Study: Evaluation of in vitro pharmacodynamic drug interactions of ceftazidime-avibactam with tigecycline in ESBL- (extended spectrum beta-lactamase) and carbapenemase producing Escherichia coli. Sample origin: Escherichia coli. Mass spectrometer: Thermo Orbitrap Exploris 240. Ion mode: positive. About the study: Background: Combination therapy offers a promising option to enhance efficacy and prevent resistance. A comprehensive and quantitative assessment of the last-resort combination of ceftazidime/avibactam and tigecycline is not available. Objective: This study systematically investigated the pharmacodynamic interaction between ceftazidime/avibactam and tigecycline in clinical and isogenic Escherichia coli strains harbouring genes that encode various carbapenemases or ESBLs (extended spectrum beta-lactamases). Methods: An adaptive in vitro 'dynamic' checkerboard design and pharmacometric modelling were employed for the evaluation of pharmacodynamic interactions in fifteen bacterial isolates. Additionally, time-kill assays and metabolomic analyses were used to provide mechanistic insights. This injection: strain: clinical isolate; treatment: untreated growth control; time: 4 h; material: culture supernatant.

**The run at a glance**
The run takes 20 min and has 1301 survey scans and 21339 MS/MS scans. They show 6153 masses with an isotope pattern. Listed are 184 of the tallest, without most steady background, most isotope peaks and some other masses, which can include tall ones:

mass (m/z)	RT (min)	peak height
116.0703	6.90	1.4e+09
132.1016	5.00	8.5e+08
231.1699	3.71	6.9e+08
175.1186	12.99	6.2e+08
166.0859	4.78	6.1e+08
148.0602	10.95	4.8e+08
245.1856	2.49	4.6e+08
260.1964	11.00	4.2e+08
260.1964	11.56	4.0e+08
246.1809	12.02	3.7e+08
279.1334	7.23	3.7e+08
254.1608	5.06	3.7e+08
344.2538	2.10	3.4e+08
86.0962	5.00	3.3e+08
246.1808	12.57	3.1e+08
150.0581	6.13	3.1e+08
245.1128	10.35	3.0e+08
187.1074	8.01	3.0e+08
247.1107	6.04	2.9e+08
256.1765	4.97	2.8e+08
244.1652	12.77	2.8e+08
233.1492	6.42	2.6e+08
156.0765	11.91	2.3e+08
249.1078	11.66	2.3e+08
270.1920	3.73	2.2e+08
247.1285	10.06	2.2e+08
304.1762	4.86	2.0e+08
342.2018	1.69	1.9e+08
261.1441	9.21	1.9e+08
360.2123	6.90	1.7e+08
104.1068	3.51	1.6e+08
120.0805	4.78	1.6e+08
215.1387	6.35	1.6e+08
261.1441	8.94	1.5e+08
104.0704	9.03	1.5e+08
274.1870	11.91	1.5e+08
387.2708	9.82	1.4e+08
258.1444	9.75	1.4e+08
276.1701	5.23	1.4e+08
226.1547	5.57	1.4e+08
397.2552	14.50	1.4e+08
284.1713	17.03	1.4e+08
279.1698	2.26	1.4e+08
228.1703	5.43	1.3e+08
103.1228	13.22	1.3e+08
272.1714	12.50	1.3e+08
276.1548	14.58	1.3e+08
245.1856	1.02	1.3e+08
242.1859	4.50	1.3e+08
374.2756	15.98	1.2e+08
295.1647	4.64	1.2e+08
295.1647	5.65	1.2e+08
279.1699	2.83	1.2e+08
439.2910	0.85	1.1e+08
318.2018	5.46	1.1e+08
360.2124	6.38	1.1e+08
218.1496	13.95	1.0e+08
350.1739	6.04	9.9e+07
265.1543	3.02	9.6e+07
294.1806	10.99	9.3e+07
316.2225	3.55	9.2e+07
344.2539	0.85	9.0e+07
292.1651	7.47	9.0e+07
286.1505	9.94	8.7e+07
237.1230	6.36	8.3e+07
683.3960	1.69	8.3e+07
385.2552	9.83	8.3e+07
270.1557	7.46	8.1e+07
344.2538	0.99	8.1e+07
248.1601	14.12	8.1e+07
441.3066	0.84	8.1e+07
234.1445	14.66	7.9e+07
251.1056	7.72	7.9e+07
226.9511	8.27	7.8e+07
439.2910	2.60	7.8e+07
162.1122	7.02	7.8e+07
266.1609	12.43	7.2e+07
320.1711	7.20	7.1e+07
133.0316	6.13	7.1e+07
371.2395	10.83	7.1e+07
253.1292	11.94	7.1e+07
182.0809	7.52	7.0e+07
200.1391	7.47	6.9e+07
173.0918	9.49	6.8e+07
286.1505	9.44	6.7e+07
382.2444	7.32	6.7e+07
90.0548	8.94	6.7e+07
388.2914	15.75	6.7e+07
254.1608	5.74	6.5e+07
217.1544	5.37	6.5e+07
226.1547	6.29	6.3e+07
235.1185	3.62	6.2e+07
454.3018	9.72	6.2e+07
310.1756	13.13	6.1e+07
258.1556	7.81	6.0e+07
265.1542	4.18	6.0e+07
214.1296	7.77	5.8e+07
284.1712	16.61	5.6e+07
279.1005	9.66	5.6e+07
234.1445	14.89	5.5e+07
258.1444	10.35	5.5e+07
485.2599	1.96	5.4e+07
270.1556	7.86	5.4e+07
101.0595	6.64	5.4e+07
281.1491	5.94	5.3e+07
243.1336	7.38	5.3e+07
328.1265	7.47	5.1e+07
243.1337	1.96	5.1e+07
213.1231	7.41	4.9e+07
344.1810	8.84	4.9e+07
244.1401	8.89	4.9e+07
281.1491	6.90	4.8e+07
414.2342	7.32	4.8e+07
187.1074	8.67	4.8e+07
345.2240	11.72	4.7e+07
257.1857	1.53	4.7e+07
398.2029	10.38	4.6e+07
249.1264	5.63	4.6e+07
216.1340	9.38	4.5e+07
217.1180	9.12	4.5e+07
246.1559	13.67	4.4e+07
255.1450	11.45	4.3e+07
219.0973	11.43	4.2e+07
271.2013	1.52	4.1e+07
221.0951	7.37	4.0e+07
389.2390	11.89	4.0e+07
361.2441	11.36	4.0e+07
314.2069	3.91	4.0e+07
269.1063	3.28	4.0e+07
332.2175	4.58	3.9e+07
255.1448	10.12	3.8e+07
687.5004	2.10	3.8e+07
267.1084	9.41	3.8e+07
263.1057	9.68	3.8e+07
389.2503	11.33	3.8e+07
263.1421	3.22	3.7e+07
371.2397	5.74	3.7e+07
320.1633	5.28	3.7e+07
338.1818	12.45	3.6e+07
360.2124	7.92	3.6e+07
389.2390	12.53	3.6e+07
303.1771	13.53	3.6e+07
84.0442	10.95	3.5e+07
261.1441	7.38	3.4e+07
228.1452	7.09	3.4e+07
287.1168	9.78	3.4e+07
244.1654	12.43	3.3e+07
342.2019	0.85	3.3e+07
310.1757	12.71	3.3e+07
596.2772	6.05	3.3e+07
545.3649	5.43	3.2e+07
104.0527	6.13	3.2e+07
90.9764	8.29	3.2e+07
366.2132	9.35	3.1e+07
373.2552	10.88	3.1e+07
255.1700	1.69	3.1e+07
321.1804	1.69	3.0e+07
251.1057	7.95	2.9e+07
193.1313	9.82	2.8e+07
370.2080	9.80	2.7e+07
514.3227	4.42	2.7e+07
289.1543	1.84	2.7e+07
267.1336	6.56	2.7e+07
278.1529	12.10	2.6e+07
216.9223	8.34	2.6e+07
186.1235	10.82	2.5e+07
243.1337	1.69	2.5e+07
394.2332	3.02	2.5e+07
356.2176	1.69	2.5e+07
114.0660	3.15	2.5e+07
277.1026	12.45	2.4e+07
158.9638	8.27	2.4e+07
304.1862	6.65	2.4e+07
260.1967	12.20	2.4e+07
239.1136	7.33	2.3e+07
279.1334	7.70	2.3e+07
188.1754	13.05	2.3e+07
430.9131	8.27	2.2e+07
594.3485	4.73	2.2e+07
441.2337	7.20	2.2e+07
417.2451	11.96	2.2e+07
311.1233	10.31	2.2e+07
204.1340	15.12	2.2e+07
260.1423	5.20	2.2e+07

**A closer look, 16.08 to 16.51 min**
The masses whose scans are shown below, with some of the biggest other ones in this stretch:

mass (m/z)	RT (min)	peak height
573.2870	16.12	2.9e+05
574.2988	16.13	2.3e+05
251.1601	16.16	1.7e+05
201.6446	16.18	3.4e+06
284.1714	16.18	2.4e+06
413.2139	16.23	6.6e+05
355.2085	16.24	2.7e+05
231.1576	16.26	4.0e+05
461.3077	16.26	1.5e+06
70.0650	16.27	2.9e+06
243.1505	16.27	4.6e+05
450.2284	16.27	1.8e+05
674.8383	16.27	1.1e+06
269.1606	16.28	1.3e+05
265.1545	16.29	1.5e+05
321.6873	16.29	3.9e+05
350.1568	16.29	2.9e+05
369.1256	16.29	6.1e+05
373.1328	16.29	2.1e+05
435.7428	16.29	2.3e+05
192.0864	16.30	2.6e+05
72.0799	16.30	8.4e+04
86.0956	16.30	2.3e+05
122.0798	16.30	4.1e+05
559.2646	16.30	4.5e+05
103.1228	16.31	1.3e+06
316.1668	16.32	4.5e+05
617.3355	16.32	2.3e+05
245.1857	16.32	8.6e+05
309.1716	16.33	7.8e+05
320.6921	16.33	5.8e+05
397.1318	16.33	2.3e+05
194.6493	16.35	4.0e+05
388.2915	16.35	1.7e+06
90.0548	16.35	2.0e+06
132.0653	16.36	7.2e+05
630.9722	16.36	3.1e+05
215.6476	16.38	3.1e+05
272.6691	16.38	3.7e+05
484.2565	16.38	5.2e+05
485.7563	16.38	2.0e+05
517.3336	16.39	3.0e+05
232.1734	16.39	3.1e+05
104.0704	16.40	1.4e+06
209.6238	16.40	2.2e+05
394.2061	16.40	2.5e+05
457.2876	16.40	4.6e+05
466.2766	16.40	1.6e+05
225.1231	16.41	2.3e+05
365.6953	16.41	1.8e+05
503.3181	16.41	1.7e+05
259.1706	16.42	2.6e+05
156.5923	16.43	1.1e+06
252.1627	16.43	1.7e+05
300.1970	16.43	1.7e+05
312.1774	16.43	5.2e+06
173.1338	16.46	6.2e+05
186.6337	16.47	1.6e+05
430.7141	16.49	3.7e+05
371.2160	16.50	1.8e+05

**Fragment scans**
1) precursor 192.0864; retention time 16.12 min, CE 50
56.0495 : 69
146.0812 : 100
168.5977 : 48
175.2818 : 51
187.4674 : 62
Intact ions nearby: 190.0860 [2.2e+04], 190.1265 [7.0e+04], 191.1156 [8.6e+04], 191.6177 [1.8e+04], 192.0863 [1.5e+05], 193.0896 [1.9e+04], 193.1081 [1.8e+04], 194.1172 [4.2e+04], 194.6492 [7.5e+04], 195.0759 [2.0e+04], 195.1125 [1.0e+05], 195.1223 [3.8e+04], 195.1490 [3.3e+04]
Likely formula C7H13NO5 ([M+H]+, ion C7H14NO5+). Likely class: Carboxylic acids and derivatives.
Annotated peaks:
- 56.0495 = C3H6N+
- 146.0812 = C6H12NO3+

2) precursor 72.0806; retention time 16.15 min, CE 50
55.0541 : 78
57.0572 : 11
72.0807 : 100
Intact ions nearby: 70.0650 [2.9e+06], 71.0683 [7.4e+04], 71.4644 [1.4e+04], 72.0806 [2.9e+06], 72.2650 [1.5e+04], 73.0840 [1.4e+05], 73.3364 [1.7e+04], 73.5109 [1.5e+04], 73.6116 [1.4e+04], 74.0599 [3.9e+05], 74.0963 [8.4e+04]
Composition C4H10N+; not identified further.
Annotated peaks:
- 55.0541 = C4H7+
- 72.0807 = C4H10N+ precursor

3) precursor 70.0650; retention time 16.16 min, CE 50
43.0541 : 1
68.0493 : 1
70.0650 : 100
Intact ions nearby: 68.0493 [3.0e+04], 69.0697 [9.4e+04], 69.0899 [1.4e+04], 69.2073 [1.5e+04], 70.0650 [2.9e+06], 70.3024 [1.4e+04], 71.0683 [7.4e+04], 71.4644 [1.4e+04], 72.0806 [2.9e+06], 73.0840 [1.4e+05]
Composition C4H8N+; not identified further.
Annotated peaks:
- 43.0541 = C3H7+
- 70.0650 = C4H8N+ precursor

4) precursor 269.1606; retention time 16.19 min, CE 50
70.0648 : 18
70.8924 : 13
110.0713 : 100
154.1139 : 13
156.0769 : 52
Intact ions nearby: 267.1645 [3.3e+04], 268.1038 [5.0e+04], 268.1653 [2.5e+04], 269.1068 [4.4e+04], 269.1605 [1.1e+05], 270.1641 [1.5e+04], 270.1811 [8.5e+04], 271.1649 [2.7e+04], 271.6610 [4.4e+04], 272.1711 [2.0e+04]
Likely formula C12H20N4O3 ([M+H]+, ion C12H21N4O3+). Likely class: Carboxylic acids and derivatives.
Annotated peaks:
- 70.0648 = C4H8N+
- 110.0713 = C5H8N3+
- 156.0769 = C6H10N3O2+
Structure candidates for C12H20N4O3 [M+H]+, most likely first:
- Histidinyl-Leucine, CC(C)CC(NC(=O)C(N)Cc1c[nH]cn1)C(=O)O: 0.15
- something else: 0.85

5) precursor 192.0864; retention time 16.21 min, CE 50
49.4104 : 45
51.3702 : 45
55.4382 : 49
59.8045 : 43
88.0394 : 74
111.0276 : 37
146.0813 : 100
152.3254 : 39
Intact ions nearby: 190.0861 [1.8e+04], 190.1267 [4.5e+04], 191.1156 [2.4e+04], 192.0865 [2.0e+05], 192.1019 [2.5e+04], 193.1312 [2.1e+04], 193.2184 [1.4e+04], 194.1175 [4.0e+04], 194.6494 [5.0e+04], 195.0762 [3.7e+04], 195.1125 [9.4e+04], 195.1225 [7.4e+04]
Likely formula C7H13NO5 ([M+H]+, ion C7H14NO5+). Some main peaks are unassigned, so the spectrum may be mixed.

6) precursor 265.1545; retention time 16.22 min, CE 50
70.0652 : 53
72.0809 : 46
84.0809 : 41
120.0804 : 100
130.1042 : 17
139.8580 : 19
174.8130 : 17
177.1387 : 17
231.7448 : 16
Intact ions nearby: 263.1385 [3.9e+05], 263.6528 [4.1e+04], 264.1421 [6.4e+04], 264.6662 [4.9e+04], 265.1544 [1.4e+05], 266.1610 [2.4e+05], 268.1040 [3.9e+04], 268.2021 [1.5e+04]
Likely formula C14H20N2O3 ([M+H]+, ion C14H21N2O3+). Likely class: Carboxylic acids and derivatives.
Annotated peaks:
- 70.0652 = C4H8N+
- 72.0809 = C4H10N+
- 84.0809 = C5H10N+
- 120.0804 = C8H10N+
- 177.1387 = C11H17N2+
Structure candidates for C14H20N2O3 [M+H]+, most likely first:
- CC(C)C(NC(=O)CNCc1ccccc1)C(=O)O: 0.13
- Valylphenylalanine, CC(C)C(N)C(=O)NC(Cc1ccccc1)C(=O)O: 0.07
- Phenylalanylvaline, CC(C)C(NC(=O)C(N)Cc1ccccc1)C(=O)O: 0.03
- something else: 0.77

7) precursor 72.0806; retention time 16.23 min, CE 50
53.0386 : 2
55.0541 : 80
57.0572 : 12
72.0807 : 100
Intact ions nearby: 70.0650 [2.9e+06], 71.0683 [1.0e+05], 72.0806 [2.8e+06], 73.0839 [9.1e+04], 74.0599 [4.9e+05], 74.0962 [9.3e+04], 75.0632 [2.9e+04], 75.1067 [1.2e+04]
Composition C4H10N+; not identified further. Possibly formed in the source.
Annotated peaks:
- 55.0541 = C4H7+
- 72.0807 = C4H10N+ precursor

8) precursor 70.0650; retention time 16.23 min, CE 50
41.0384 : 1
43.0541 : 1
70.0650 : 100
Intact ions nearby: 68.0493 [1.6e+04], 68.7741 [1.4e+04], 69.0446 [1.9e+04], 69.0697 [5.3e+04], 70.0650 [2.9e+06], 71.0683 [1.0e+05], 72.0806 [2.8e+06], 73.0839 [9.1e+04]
Composition C4H8N+; not identified further. Possibly formed in the source.
Annotated peaks:
- 41.0384 = C3H5+
- 43.0541 = C3H7+
- 70.0650 = C4H8N+ precursor

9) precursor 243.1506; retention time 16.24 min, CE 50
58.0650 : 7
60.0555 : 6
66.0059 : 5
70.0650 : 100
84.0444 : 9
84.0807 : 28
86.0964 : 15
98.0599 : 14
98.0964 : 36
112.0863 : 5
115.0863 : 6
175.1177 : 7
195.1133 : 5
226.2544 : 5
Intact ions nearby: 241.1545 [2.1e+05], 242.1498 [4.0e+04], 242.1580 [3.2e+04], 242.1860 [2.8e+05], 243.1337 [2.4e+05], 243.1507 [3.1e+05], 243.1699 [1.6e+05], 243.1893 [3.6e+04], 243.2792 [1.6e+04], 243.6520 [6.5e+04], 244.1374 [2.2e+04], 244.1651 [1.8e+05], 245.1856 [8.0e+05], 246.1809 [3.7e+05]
Fragments with one fitting formula: 115.0863 C5H11N2O+, 98.0964 C6H12N+, 98.0599 C5H8NO+, 86.0964 C5H12N+, 84.0807 C5H10N+, 84.0444 C4H6NO+, 70.0650 C4H8N+, 58.0650 C3H8N+. Commonly read as 86.0964 (leucine or isoleucine immonium), 84.0807 (lysine or pipecolate immonium), 70.0650 (proline immonium), though other structures fit. No confident formula. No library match. The spectrum may be mixed.

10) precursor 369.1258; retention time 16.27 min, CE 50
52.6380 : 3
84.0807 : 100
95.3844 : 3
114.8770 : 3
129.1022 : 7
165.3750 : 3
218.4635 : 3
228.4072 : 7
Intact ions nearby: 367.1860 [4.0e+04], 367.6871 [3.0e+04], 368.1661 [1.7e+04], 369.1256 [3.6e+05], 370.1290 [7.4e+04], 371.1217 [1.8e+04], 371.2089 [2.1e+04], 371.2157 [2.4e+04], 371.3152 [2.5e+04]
Likely formula C12H24N4O5S2 ([M+H]+, ion C12H25N4O5S2+).
Annotated peaks:
- 84.0807 = C5H10N+
- 129.1022 = C6H13N2O+
Structure candidates for C12H24N4O5S2 [M+H]+, most likely first:
- NCCCCC(N)C(=O)NC(CSSCC(N)C(=O)O)C(=O)O (in silico): 0.23
- something else: 0.77

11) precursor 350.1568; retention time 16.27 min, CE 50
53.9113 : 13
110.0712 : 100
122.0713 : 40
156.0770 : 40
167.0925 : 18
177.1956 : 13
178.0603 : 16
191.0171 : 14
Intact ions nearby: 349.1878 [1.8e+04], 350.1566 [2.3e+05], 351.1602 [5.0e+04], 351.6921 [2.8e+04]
[M+H]+ of C14H19N7O4; a weak lead is NCC(=O)NC(Cc1cnc[nH]1)C(=O)NC(Cc1cnc[nH]1)C(=O)O or something close to it.
Annotated peaks:
- 110.0712 = C5H8N3+
- 122.0713 = C6H8N3+
- 156.0770 = C6H10N3O2+
- 167.0925 = C7H11N4O+
- 178.0603 = C8H8N3O2+
Structure candidates for C14H19N7O4 [M+H]+, most likely first:
- NCC(=O)NC(Cc1cnc[nH]1)C(=O)NC(Cc1cnc[nH]1)C(=O)O: 0.26
- NC(Cc1cnc[nH]1)C(=O)NCC(=O)NC(Cc1cnc[nH]1)C(=O)O: 0.14
- something else: 0.60

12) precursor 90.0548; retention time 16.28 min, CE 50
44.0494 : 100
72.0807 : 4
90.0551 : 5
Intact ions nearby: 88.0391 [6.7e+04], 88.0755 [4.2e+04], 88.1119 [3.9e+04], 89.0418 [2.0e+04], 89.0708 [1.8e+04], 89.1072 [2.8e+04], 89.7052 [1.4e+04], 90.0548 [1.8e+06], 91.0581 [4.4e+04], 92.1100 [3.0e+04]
Tentatively Alanine, CC(N)C(=O)O (C3H7NO2, [M+H]+).
Annotated peaks:
- 44.0494 = C2H6N+
- 90.0551 = C3H8NO2+ precursor
Structure candidates for C3H7NO2 [M+H]+, most likely first:
- Alanine, CC(N)C(=O)O: 0.51
- Sarcosine, CNCC(=O)O: 0.13
- something else: 0.36

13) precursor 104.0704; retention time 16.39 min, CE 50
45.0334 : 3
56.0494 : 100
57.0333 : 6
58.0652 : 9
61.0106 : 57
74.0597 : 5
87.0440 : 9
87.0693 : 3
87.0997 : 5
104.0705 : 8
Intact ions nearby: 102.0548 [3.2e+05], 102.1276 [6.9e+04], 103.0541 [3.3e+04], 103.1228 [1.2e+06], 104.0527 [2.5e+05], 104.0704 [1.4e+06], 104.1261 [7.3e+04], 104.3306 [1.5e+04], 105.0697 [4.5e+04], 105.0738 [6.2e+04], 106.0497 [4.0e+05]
Likely formula C4H9NO2 ([M+H]+, ion C4H10NO2+).
Annotated peaks:
- 56.0494 = C3H6N+
- 57.0333 = C3H5O+
- 58.0652 = C3H8N+
- 74.0597 = C3H8NO+
- 87.0440 = C4H7O2+
- 104.0705 = C4H10NO2+ precursor
Structure candidates for C4H9NO2 [M+H]+, most likely first:
- (3-aminooxetan-3-yl)methanol, NC1(CO)COC1: 0.11
- something else: 0.89

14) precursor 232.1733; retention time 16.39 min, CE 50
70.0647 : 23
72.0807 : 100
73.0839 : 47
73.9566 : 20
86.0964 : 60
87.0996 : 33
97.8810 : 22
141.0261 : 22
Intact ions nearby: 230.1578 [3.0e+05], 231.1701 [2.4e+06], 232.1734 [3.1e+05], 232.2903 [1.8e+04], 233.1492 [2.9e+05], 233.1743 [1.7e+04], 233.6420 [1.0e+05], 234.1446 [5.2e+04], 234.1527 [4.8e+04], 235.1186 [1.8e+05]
[M+H]+ of C11H22N2O3; a weak lead is ValylIsoleucine, CCC(C)C(NC(=O)C(N)C(C)C)C(=O)O or something close to it. Likely class: Carboxylic acids and derivatives. The selected precursor is its M+1 isotope peak.

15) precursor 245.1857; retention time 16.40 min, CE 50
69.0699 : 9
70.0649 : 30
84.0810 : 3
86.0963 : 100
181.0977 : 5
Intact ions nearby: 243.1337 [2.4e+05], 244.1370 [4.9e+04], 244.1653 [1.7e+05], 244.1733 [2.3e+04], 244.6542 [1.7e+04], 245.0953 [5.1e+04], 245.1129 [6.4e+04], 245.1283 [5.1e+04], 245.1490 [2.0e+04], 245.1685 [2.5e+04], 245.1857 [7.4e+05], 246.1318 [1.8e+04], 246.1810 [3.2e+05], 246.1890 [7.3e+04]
[M+H]+ of C12H24N2O3; a weak lead is H-Leu-Ile-OH, CCC(C)C(NC(=O)C(N)CC(C)C)C(=O)O or something close to it.
Annotated peaks:
- 69.0699 = C5H9+
- 70.0649 = C4H8N+
- 86.0963 = C5H12N+

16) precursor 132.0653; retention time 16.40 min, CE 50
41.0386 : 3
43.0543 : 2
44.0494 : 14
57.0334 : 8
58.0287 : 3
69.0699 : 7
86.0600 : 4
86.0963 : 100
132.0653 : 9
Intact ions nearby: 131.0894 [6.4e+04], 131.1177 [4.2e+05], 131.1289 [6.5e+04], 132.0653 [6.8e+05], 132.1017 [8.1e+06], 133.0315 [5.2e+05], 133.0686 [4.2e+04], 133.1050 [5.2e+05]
Composition C5H10NO3+; not identified further. Some main peaks are unassigned, so the spectrum may be mixed. The spectrum may be mixed.

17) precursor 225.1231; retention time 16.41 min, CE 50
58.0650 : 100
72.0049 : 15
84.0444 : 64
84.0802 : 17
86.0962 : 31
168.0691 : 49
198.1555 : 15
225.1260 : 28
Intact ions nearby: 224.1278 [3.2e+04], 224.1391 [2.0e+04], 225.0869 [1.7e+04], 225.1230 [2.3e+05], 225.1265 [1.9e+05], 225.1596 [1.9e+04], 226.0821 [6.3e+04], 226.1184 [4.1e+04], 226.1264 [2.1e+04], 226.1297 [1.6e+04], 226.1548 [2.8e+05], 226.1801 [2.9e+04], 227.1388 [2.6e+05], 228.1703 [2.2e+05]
Composition C11H17N2O3+; not identified further. A better scan would help confirm this.
Annotated peaks:
- 58.0650 = C3H8N+
- 84.0444 = C4H6NO+
- 84.0802 = C5H10N+
- 86.0962 = C5H12N+

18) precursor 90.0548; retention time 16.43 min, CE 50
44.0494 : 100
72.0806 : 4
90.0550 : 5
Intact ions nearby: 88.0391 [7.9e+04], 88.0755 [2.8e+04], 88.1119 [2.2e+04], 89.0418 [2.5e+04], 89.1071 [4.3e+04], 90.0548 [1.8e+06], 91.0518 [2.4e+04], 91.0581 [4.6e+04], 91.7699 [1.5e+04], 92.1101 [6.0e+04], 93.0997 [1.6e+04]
Likely formula C3H7NO2 ([M+H]+, ion C3H8NO2+).
Annotated peaks:
- 44.0494 = C2H6N+
- 90.0550 = C3H8NO2+ precursor
Structure candidates for C3H7NO2 [M+H]+, most likely first:
- Alanine, CC(N)C(=O)O: 0.34
- Sarcosine, CNCC(=O)O: 0.03
- something else: 0.63

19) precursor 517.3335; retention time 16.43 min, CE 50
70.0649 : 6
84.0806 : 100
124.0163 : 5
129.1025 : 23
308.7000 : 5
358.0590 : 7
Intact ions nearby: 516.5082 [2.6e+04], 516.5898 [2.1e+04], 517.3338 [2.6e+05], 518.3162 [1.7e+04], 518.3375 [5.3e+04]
Likely formula C23H44N6O7 ([M+H]+, ion C23H45N6O7+). Likely class: Polypeptides. A better scan would help confirm this.
Annotated peaks:
- 70.0649 = C4H8N+
- 84.0806 = C5H10N+
- 129.1025 = C6H13N2O+

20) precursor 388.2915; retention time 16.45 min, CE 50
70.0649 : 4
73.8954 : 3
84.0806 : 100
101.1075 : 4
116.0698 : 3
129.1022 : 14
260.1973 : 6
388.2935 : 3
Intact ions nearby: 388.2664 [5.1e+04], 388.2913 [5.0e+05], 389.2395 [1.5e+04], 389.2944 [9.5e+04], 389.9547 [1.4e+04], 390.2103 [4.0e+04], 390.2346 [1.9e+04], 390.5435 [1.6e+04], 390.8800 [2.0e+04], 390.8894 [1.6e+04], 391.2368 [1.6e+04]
Likely formula C18H37N5O4 ([M+H]+, ion C18H38N5O4+).
Annotated peaks:
- 70.0649 = C4H8N+
- 84.0806 = C5H10N+
- 129.1022 = C6H13N2O+
- 260.1973 = C12H26N3O3+
- 388.2935 = C18H38N5O4+ precursor

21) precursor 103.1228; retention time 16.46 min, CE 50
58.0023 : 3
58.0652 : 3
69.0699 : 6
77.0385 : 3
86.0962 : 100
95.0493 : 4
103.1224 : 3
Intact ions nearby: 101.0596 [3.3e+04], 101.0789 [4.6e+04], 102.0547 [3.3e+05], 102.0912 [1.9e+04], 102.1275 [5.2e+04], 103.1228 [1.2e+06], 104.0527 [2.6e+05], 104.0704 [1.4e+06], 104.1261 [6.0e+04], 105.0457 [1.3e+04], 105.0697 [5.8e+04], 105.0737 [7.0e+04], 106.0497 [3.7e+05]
Likely Cadaverine, NCCCCCN (C5H14N2, [M+H]+). Likely class: Organonitrogen compounds.
Annotated peaks:
- 86.0962 = C5H12N+
- 103.1224 = C5H15N2+ precursor
Structure candidates for C5H14N2 [M+H]+, most likely first:
- Cadaverine, NCCCCCN: 0.86
- something else: 0.14

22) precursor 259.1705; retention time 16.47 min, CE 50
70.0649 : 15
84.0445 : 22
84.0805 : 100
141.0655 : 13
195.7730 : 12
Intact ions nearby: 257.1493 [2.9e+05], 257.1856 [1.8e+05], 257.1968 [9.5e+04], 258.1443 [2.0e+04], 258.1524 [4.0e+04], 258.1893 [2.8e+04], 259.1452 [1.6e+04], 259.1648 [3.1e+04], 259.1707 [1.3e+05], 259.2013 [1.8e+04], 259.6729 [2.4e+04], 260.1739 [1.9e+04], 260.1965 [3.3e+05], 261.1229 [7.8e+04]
No confident formula. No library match.

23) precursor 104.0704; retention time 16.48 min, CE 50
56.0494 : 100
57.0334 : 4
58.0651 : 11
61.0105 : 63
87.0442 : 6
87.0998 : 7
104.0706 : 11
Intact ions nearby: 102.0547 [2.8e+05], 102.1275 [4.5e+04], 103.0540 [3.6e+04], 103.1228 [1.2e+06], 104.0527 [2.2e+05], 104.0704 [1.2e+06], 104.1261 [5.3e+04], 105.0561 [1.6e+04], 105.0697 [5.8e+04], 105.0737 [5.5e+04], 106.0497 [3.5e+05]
Likely formula C4H9NO2 ([M+H]+, ion C4H10NO2+).
Annotated peaks:
- 56.0494 = C3H6N+
- 58.0651 = C3H8N+
- 87.0442 = C4H7O2+
- 104.0706 = C4H10NO2+ precursor
Structure candidates for C4H9NO2 [M+H]+, most likely first:
- (3-aminooxetan-3-yl)methanol, NC1(CO)COC1: 0.11
- something else: 0.89

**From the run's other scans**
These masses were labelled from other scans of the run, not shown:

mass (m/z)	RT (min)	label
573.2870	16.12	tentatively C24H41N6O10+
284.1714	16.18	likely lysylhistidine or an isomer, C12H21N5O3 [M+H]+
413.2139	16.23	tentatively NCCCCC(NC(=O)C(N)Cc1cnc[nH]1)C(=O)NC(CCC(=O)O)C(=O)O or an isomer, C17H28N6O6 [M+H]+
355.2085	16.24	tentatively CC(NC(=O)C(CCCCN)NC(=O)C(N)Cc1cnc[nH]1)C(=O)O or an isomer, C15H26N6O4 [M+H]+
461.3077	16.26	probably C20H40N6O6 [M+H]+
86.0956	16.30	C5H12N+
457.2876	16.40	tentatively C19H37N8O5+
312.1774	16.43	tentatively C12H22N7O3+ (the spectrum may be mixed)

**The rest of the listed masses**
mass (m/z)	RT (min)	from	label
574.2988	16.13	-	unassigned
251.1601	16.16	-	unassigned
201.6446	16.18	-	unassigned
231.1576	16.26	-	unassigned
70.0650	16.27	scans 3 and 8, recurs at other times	C4H8N+ (perhaps background, or a peak's tail)
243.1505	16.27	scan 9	unassigned
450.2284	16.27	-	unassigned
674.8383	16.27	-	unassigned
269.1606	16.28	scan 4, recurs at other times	probably C12H20N4O3 [M+H]+ (perhaps background, or a peak's tail)
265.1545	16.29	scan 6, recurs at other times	probably C14H20N2O3 [M+H]+ (perhaps background, or a peak's tail)
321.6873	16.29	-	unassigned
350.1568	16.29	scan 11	tentatively NCC(=O)NC(Cc1cnc[nH]1)C(=O)NC(Cc1cnc[nH]1)C(=O)O or an isomer, C14H19N7O4 [M+H]+
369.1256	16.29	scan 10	probably C12H24N4O5S2 [M+H]+
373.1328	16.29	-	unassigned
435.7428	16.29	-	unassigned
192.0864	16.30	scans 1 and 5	probably C7H13NO5 [M+H]+
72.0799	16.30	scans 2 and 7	C4H10N+
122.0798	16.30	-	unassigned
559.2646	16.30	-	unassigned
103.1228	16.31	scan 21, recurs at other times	likely Cadaverine, C5H14N2 [M+H]+ (perhaps background, or a peak's tail)
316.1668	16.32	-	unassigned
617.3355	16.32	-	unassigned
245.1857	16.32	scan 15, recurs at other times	tentatively H-Leu-Ile-OH or an isomer, C12H24N2O3 [M+H]+ (perhaps background, or a peak's tail)
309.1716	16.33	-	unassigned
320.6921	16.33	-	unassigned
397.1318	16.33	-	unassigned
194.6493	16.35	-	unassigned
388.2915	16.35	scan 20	probably C18H37N5O4 [M+H]+
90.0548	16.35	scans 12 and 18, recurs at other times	tentatively Alanine, C3H7NO2 [M+H]+ (perhaps background, or a peak's tail)
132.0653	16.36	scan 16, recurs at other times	probably C5H10NO3+ (the spectrum may be mixed) (perhaps background, or a peak's tail)
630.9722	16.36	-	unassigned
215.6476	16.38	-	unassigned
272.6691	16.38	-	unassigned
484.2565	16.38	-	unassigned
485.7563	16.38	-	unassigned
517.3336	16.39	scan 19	probably C23H44N6O7 [M+H]+
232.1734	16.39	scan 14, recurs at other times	perhaps an isotope peak of C11H23N2O3+ (perhaps background, or a peak's tail)
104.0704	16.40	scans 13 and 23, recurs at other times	probably C4H9NO2 [M+H]+ (perhaps background, or a peak's tail)
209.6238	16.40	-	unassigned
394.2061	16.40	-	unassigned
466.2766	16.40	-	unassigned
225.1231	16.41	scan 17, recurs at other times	probably C11H17N2O3+ (perhaps background, or a peak's tail)
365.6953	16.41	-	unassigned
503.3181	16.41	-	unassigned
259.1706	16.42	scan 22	unassigned
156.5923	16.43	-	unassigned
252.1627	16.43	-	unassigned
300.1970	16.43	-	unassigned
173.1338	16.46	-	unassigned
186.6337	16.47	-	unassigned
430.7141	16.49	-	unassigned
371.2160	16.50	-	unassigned